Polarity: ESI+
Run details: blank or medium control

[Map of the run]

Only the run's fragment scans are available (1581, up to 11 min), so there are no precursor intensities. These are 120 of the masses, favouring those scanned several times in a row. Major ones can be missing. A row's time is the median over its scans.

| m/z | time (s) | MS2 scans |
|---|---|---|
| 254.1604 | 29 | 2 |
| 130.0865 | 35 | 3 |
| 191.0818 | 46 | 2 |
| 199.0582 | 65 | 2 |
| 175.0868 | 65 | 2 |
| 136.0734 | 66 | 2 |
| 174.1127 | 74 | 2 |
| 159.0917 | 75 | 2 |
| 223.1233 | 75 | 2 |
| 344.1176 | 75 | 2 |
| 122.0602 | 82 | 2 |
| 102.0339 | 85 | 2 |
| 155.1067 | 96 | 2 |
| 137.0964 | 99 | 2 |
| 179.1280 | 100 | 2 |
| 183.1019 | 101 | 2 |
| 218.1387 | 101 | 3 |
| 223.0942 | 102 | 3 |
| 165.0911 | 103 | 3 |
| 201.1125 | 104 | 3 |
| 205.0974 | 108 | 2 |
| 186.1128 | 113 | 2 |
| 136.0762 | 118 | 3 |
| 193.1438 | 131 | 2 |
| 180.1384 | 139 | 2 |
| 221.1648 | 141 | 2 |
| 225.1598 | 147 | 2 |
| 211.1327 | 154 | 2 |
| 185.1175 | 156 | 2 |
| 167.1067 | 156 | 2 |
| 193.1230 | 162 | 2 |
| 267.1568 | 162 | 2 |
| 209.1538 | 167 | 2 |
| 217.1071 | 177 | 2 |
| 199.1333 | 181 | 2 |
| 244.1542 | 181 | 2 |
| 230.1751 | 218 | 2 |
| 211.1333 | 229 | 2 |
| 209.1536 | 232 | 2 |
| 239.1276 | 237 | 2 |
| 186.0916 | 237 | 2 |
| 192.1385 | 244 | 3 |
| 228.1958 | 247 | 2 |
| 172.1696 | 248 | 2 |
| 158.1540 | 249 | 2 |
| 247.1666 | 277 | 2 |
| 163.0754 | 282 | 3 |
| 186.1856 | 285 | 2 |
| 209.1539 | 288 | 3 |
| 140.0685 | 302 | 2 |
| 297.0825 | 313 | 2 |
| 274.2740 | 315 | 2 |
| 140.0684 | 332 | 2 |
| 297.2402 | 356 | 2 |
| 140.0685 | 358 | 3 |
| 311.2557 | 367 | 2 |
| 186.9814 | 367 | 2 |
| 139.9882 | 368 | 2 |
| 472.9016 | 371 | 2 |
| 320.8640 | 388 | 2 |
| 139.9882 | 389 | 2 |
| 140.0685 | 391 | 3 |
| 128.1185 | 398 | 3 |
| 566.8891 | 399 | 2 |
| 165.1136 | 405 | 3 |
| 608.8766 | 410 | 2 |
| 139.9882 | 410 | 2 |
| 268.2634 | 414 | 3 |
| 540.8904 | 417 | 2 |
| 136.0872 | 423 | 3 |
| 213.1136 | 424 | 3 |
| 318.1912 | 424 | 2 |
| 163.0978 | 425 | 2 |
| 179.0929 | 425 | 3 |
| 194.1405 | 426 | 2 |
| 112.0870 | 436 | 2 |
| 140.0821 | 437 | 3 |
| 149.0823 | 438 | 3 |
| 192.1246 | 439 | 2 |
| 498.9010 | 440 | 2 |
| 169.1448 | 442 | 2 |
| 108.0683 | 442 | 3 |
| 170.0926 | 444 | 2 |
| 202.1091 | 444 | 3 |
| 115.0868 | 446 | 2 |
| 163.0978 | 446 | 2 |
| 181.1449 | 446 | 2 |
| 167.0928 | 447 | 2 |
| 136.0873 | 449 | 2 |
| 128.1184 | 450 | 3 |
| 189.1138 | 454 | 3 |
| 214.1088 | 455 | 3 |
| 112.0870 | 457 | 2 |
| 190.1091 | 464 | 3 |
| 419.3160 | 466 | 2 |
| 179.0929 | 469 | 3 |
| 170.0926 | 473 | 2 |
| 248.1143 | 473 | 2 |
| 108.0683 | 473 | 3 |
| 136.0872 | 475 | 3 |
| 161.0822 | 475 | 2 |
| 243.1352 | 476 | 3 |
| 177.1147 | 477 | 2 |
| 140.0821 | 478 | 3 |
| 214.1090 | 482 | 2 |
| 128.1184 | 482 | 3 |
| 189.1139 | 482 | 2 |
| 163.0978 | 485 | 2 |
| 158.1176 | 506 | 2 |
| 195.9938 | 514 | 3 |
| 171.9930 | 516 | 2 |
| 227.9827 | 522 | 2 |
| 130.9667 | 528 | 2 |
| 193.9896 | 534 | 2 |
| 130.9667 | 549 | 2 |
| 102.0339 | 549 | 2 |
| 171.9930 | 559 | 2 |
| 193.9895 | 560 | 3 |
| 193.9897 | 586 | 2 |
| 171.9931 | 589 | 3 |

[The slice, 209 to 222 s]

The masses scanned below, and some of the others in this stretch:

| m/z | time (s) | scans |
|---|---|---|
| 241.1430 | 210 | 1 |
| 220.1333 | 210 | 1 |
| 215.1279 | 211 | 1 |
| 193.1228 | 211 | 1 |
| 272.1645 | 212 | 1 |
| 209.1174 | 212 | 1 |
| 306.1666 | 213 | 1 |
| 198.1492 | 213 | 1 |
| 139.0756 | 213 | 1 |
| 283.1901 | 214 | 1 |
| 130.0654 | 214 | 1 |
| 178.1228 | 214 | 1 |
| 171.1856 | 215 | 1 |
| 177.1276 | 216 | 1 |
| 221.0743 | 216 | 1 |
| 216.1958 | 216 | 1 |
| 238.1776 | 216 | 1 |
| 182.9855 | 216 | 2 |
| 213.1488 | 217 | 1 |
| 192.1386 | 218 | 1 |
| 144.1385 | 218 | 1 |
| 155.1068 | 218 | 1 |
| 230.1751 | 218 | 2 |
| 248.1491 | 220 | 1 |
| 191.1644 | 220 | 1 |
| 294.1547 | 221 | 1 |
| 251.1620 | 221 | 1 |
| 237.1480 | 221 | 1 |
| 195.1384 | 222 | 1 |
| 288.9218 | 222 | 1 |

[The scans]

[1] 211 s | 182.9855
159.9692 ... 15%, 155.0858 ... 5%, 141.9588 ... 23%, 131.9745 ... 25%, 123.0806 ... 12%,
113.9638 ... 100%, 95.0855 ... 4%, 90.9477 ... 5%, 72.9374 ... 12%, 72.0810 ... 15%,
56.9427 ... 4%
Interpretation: Likely inorganic or metal-containing ion.

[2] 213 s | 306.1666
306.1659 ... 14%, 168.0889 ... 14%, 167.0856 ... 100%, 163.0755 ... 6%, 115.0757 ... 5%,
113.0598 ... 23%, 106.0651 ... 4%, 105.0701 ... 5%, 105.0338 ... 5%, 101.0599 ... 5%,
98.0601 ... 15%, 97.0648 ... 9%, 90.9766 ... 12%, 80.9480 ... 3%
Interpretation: By mass alone: 113.0598 C6H9O2+, 105.0701 C8H9+, 98.0601 C5H8NO+, 97.0648 C6H9O+.

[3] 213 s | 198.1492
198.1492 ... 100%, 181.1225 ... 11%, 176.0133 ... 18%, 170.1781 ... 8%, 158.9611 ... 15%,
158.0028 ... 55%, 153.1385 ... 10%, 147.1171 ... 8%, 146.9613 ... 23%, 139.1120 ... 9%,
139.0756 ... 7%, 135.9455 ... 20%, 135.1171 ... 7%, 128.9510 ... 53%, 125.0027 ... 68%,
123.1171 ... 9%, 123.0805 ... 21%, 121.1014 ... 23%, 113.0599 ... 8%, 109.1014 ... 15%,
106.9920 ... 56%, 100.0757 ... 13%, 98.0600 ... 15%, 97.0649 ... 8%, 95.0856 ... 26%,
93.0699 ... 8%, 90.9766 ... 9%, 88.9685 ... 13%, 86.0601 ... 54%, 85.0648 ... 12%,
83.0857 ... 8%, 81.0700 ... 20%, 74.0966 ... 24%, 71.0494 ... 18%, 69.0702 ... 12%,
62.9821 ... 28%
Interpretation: The ion is C11H20NO2+. This scan alone may not settle the call.

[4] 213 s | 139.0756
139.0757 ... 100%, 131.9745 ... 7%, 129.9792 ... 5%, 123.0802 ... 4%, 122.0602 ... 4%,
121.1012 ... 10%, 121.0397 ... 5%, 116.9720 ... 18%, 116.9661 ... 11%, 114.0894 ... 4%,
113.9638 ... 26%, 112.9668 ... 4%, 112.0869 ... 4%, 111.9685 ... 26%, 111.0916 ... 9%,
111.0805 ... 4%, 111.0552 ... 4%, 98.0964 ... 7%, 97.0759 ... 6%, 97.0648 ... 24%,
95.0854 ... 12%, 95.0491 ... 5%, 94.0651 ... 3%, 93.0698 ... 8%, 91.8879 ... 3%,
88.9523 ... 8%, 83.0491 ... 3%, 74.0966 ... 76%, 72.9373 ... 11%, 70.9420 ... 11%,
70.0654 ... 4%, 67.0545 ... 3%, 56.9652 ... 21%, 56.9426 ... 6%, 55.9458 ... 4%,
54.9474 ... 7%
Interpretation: The ion is C8H11O2+. Possibly formed in the source.

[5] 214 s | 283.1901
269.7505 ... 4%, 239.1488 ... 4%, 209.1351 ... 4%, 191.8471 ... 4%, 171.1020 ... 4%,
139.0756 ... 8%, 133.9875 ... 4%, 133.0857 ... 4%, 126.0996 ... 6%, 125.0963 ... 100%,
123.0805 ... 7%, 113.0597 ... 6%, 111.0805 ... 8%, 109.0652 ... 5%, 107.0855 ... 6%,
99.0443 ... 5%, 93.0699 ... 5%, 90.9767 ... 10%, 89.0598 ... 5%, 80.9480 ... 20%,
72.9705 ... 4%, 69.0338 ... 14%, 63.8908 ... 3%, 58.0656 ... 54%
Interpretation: C16H27O4+; most likely C16H26O4 as [M+H]+. No structure assigned. This scan alone may not settle the call.
Fragment ions:
- m/z 171.1020 C9H15O3+ (loss of C7H12O)
- m/z 139.0756 C8H11O2+ (loss of C8H16O2)
- m/z 125.0963 C8H13O+ (loss of C8H14O3)
- m/z 123.0805 C8H11O+ (loss of C8H16O3)
- m/z 113.0597 C6H9O2+ (loss of C10H18O2)
- m/z 111.0805 C7H11O+ (loss of C9H16O3)
- m/z 109.0652 C7H9O+ (loss of C9H18O3)
- m/z 107.0855 C8H11+ (loss of C8H16O4)
- m/z 99.0443 C5H7O2+ (loss of C11H20O2)
- m/z 93.0699 C7H9+ (loss of C9H18O4)
- m/z 69.0338 C4H5O+

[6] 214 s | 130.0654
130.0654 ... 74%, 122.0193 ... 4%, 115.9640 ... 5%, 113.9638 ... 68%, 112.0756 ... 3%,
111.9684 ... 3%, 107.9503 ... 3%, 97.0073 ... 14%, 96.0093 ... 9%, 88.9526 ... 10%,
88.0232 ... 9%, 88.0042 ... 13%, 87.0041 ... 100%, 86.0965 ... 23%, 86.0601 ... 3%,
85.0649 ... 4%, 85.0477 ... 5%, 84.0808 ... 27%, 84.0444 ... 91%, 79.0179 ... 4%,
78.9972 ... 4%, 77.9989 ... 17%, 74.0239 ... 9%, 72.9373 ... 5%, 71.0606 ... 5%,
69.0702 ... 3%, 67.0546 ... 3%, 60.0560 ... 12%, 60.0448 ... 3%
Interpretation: Best ion formula, uncertain: C9H8N+. Possibly formed in the source. Some main peaks are unassigned, so the spectrum may be mixed.

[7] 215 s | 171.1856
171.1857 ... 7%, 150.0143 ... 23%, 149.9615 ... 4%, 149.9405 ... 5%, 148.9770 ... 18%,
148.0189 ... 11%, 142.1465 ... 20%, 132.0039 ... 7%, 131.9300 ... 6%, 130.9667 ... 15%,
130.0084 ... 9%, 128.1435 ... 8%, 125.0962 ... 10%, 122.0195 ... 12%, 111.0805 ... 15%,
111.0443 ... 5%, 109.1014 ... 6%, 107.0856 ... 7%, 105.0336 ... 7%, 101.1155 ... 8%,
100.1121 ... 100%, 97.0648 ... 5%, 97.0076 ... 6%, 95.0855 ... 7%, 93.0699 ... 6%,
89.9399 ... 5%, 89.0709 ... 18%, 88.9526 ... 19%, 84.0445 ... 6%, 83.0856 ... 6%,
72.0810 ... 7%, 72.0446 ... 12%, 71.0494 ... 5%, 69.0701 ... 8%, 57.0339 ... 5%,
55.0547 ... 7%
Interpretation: C10H23N2+; most likely C10H22N2 as [M+H]+. No structure assigned. Some main peaks are unassigned, so the spectrum may be mixed.

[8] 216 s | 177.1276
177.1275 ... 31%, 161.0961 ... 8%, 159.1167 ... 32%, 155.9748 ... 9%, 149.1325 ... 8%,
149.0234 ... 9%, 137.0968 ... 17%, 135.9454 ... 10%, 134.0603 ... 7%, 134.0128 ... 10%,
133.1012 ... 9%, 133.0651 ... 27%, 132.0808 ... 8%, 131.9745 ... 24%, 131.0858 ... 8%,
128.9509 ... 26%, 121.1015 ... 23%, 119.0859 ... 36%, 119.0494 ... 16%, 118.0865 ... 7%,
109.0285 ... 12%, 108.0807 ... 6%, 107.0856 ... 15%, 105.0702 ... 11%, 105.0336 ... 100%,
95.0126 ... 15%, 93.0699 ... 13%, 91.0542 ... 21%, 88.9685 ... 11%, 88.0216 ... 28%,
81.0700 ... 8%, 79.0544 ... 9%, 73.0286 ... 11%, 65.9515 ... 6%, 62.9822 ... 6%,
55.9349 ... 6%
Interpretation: The ion is C12H17O+.
Fragment ions:
- m/z 177.1275 C12H17O+ precursor
- m/z 161.0961 C11H13O+ (loss of CH4)
- m/z 159.1167 C12H15+ (loss of H2O)
- m/z 149.1325 C11H17+ (loss of CO)
- m/z 137.0968 C9H13O+ (loss of C3H4)
- m/z 133.1012 C10H13+ (loss of C2H4O)
- m/z 133.0651 C9H9O+ (loss of C3H8)
- m/z 131.0858 C10H11+ (loss of C2H6O)
- m/z 121.1015 C9H13+ (loss of C3H4O)
- m/z 119.0859 C9H11+ (loss of C3H6O)
- m/z 119.0494 C8H7O+ (loss of C4H10)
- m/z 107.0856 C8H11+ (loss of C4H6O)
- m/z 105.0702 C8H9+ (loss of C4H8O)
- m/z 105.0336 C7H5O+ (loss of C5H12)
- m/z 93.0699 C7H9+ (loss of C5H8O)
- m/z 91.0542 C7H7+ (loss of C5H10O)
- m/z 81.0700 C6H9+ (loss of C6H8O)
- m/z 79.0544 C6H7+ (loss of C6H10O)

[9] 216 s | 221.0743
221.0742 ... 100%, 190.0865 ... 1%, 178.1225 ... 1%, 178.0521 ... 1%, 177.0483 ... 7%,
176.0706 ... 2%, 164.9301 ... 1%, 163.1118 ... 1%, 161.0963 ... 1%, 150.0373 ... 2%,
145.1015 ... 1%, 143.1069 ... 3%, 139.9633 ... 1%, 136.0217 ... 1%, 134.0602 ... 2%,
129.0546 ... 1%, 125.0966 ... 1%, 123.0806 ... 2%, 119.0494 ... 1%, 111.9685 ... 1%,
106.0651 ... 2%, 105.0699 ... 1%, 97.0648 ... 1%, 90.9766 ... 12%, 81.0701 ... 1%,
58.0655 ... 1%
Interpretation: Best ion formula, uncertain: C11H13N2OS+. This spectrum alone may not be enough to confirm it.

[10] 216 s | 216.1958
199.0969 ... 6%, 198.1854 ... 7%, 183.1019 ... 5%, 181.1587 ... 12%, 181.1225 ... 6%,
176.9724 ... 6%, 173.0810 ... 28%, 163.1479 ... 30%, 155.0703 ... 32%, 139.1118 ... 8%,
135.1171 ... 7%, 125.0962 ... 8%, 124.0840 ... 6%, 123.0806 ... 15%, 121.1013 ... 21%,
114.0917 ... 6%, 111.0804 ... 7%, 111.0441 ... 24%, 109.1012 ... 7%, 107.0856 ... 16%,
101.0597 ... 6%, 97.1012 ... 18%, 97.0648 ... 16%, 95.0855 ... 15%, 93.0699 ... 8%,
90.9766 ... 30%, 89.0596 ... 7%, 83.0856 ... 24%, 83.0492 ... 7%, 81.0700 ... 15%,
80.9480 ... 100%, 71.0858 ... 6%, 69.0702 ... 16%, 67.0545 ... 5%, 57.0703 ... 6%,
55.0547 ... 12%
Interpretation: C12H26NO2+; most likely C12H22O2 as [M+NH4]+. No structure assigned.

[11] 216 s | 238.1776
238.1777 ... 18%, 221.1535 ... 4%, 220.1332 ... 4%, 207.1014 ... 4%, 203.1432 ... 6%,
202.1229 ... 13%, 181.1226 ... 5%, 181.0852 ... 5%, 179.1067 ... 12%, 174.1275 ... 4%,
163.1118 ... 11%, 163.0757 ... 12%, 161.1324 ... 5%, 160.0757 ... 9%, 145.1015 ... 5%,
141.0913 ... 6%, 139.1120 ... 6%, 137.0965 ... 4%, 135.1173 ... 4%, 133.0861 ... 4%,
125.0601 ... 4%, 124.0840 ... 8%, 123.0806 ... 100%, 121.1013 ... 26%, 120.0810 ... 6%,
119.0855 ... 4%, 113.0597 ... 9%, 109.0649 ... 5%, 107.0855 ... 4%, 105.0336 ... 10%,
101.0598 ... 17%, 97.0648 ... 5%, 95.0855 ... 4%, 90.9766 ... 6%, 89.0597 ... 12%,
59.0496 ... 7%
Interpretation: The ion is C12H25NNaO2+. Another ion of the same compound would help confirm this.
Fragment ions:
- m/z 238.1777 C12H25NNaO2+ precursor
- m/z 161.1324 C12H17+
- m/z 141.0913 C8H13O2+
- m/z 139.1120 C9H15O+
- m/z 135.1173 C10H15+
- m/z 123.0806 C8H11O+
- m/z 121.1013 C9H13+
- m/z 113.0597 C6H9O2+
- m/z 109.0649 C7H9O+
- m/z 107.0855 C8H11+
- m/z 101.0598 C5H9O2+ (loss of C7H16NNa)
- m/z 97.0648 C6H9O+
- m/z 95.0855 C7H11+
- m/z 59.0496 C3H7O+ (loss of C9H18NNaO)

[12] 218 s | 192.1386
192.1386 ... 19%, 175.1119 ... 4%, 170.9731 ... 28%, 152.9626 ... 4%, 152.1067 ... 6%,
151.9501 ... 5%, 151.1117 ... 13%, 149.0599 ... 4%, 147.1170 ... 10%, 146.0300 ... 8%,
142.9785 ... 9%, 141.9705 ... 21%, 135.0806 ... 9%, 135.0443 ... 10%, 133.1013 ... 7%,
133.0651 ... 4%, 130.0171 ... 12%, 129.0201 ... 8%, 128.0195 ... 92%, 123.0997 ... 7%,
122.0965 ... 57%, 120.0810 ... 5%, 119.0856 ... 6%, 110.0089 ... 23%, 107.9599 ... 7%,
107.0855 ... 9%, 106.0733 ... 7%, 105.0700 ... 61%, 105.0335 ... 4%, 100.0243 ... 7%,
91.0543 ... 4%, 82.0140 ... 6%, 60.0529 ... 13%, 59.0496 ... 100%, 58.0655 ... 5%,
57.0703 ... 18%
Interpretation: C12H18NO+; most likely C12H17NO as [M+H]+. No structure assigned.
Candidates for C12H17NO [M+H]+, with the chance of each:
- N-Phenethylisobutyramide, CC(C)C(=O)NCCc1ccccc1 (0.07)
- C4 0 N-Acyl 2-phenylethylamine, CCCC(=O)NCCc1ccccc1 (0.04)
- none of these (0.89)
Fragment ions:
- m/z 192.1386 C12H18NO+ precursor
- m/z 152.1067 C9H14NO+ (loss of C3H4)
- m/z 151.1117 C10H15O+ (loss of C2H3N)
- m/z 147.1170 C11H15+ (loss of CH3NO)
- m/z 135.0806 C9H11O+ (loss of C3H7N)
- m/z 133.1013 C10H13+ (loss of C2H5NO)
- m/z 122.0965 C8H12N+ (loss of C4H6O)
- m/z 120.0810 C8H10N+ (loss of C4H8O)
- m/z 119.0856 C9H11+ (loss of C3H7NO)
- m/z 107.0855 C8H11+ (loss of C4H7NO)
- m/z 105.0700 C8H9+ (loss of C4H9NO)
- m/z 105.0335 C7H5O+ (loss of C5H13N)
- m/z 59.0496 C3H7O+ (loss of C9H11N)
- m/z 58.0655 C3H8N+ (loss of C9H10O)
- m/z 57.0703 C4H9+ (loss of C8H9NO)

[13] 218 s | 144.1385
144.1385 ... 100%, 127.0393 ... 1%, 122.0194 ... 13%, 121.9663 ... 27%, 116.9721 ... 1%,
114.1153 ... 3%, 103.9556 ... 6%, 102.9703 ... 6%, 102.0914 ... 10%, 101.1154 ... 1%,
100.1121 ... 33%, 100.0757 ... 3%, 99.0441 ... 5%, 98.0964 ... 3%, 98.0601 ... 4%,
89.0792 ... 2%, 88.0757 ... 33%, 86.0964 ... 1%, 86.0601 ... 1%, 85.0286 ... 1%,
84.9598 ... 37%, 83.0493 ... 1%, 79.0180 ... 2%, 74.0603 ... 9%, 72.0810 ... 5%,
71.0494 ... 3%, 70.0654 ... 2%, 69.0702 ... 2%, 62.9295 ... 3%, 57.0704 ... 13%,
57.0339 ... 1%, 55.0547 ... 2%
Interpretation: C8H18NO+; most likely C8H17NO as [M+H]+. No structure assigned.
Fragment ions:
- m/z 144.1385 C8H18NO+ precursor
- m/z 102.0914 C5H12NO+ (loss of C3H6)
- m/z 100.1121 C6H14N+ (loss of C2H4O)
- m/z 100.0757 C5H10NO+ (loss of C3H8)
- m/z 98.0964 C6H12N+ (loss of C2H6O)
- m/z 88.0757 C4H10NO+ (loss of C4H8)
- m/z 74.0603 C3H8NO+ (loss of C5H10)
- m/z 72.0810 C4H10N+ (loss of C4H8O)
- m/z 71.0494 C4H7O+ (loss of C4H11N)
- m/z 70.0654 C4H8N+ (loss of C4H10O)
- m/z 69.0702 C5H9+ (loss of C3H9NO)
- m/z 57.0704 C4H9+ (loss of C4H9NO)
- m/z 55.0547 C4H7+ (loss of C4H11NO)

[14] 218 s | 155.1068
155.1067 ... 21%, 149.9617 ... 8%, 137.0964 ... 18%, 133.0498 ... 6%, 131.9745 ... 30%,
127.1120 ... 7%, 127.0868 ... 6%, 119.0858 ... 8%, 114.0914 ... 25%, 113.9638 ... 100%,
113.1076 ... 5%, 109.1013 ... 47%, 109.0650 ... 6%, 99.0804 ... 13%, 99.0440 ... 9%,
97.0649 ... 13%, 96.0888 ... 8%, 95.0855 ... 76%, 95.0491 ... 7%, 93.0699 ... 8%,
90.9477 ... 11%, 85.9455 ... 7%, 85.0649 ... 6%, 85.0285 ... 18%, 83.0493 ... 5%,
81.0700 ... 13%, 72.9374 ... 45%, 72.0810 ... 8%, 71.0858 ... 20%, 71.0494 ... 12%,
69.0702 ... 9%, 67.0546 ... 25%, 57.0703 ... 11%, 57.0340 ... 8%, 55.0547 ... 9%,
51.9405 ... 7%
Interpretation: The ion is C9H15O2+.
Candidates, with the chance of each:
- 5-pentyl-3H-furan-2-one, CCCCCC1=CCC(=O)O1 as [M+H]+ (0.10)
- 4-oxononanoic acid, CCCCCC(=O)CCC(=O)O as [M+H-H2O]+ (0.06)
- none of these (0.84)
Fragment ions:
- m/z 155.1067 C9H15O2+ precursor
- m/z 137.0964 C9H13O+ (loss of H2O)
- m/z 127.1120 C8H15O+ (loss of CO)
- m/z 119.0858 C9H11+ (loss of 2 H2O)
- m/z 109.1013 C8H13+ (loss of CH2O2)
- m/z 109.0650 C7H9O+ (loss of C2H6O)
- m/z 99.0804 C6H11O+ (loss of C3H4O)
- m/z 99.0440 C5H7O2+ (loss of C4H8)
- m/z 97.0649 C6H9O+ (loss of C3H6O)
- m/z 95.0855 C7H11+ (loss of C2H4O2)
- m/z 95.0491 C6H7O+ (loss of C3H8O)
- m/z 93.0699 C7H9+ (loss of C2H6O2)
- m/z 85.0649 C5H9O+ (loss of C4H6O)
- m/z 85.0285 C4H5O2+ (loss of C5H10)
- m/z 83.0493 C5H7O+ (loss of C4H8O)
- m/z 81.0700 C6H9+ (loss of C3H6O2)
- m/z 71.0858 C5H11+ (loss of C4H4O2)
- m/z 71.0494 C4H7O+ (loss of C5H8O)
- m/z 69.0702 C5H9+ (loss of C4H6O2)
- m/z 67.0546 C5H7+ (loss of C4H8O2)
- m/z 57.0703 C4H9+ (loss of C5H6O2)
- m/z 57.0340 C3H5O+ (loss of C6H10O)
- m/z 55.0547 C4H7+ (loss of C5H8O2)

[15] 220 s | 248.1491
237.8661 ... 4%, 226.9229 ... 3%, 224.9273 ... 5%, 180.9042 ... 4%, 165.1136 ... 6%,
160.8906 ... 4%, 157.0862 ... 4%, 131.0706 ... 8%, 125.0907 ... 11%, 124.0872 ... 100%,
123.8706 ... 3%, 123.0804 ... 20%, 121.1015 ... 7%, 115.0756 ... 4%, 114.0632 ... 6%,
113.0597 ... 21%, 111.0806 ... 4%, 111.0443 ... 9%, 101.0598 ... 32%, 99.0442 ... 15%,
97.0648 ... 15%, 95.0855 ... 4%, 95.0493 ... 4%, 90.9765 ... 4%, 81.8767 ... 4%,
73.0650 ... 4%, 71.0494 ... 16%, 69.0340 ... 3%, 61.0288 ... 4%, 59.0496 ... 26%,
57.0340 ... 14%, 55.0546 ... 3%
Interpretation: C11H22NO5+; most likely C11H18O5 as [M+NH4]+. No structure assigned. This scan alone may not settle the call.
Fragment ions:
- m/z 131.0706 C6H11O3+ (loss of C5H11NO2)
- m/z 123.0804 C8H11O+
- m/z 121.1015 C9H13+
- m/z 115.0756 C6H11O2+ (loss of C5H11NO3)
- m/z 113.0597 C6H9O2+ (loss of C5H13NO3)
- m/z 111.0806 C7H11O+ (loss of C4H11NO4)
- m/z 111.0443 C6H7O2+
- m/z 101.0598 C5H9O2+ (loss of C6H13NO3)
- m/z 99.0442 C5H7O2+ (loss of C6H15NO3)
- m/z 97.0648 C6H9O+ (loss of C5H13NO4)
- m/z 95.0855 C7H11+ (loss of C4H11NO5)
- m/z 73.0650 C4H9O+ (loss of C7H13NO4)
- m/z 71.0494 C4H7O+ (loss of C7H15NO4)
- m/z 61.0288 C2H5O2+ (loss of C9H17NO3)
- m/z 59.0496 C3H7O+ (loss of C8H15NO4)
- m/z 57.0340 C3H5O+ (loss of C8H17NO4)

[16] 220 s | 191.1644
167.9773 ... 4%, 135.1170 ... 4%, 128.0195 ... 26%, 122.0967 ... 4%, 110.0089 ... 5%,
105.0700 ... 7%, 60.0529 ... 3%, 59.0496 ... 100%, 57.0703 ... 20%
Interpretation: C10H23O3+; most likely C10H22O3 as [M+H]+. No structure assigned. Class: Organooxygen compounds.
Candidates for C10H22O3 [M+H]+, with the chance of each:
- 1-(1-butoxypropan-2-yloxy)propan-2-ol, CCCCOCC(C)OCC(C)O (0.27)
- 2-(2-butoxypropoxy)propan-1-ol, CCCCOC(C)COC(C)CO (0.05)
- 3-(3-butoxypropoxy)propan-1-ol, CCCCOCCCOCCCO (in silico) (0.03)
- 1-(2-butoxypropoxy)propan-2-ol, CCCCOC(C)COCC(C)O (0.03)
- none of these (0.62)
Fragment ions:
- m/z 59.0496 C3H7O+ (loss of C7H16O2)
- m/z 57.0703 C4H9+ (loss of C6H14O3)

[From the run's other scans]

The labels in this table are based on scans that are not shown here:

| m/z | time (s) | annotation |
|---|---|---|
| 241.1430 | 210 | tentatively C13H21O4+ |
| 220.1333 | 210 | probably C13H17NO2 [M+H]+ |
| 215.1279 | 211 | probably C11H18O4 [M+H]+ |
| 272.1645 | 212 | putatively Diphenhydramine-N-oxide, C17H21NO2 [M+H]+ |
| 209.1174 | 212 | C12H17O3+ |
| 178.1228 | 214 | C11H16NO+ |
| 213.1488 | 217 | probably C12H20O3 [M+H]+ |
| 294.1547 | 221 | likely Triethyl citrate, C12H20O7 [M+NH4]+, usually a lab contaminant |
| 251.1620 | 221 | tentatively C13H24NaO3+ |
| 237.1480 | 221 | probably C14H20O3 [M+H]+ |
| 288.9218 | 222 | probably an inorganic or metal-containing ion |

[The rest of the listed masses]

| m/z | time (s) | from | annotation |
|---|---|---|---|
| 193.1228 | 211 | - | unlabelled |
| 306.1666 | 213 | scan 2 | unlabelled |
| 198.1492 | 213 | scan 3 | probably C11H20NO2+ |
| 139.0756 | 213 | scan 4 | probably C8H11O2+ |
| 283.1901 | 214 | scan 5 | probably C16H26O4 [M+H]+ |
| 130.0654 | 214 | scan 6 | tentatively C9H8N+ (the spectrum may be mixed) |
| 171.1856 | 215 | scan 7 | probably C10H22N2 [M+H]+ (the spectrum may be mixed) |
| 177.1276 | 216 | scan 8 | C12H17O+ |
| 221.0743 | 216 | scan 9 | tentatively C11H13N2OS+ |
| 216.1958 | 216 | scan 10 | probably C12H22O2 [M+NH4]+ |
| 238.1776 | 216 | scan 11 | probably C12H25NNaO2+ |
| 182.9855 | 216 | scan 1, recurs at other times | probably an inorganic or metal-containing ion (perhaps background, or a peak's tail) |
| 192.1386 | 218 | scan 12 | probably C12H17NO [M+H]+ |
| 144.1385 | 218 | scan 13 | probably C8H17NO [M+H]+ |
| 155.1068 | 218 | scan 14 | C9H15O2+ |
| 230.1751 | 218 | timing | probably [M+NH4]+ of the molecule that gives 213.1488 (C12H20O3) |
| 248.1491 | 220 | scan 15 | probably C11H18O5 [M+NH4]+ |
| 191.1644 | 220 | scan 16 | probably C10H22O3 [M+H]+ |
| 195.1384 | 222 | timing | probably [M+H-H2O]+ of the molecule that gives 213.1488 (C12H20O3) |

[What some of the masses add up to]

- At 217 s, 3 masses probably come from one molecule, C12H20O3: 213.1488 [M+H]+, 230.1751 [M+NH4]+ and 195.1384 [M+H-H2O]+.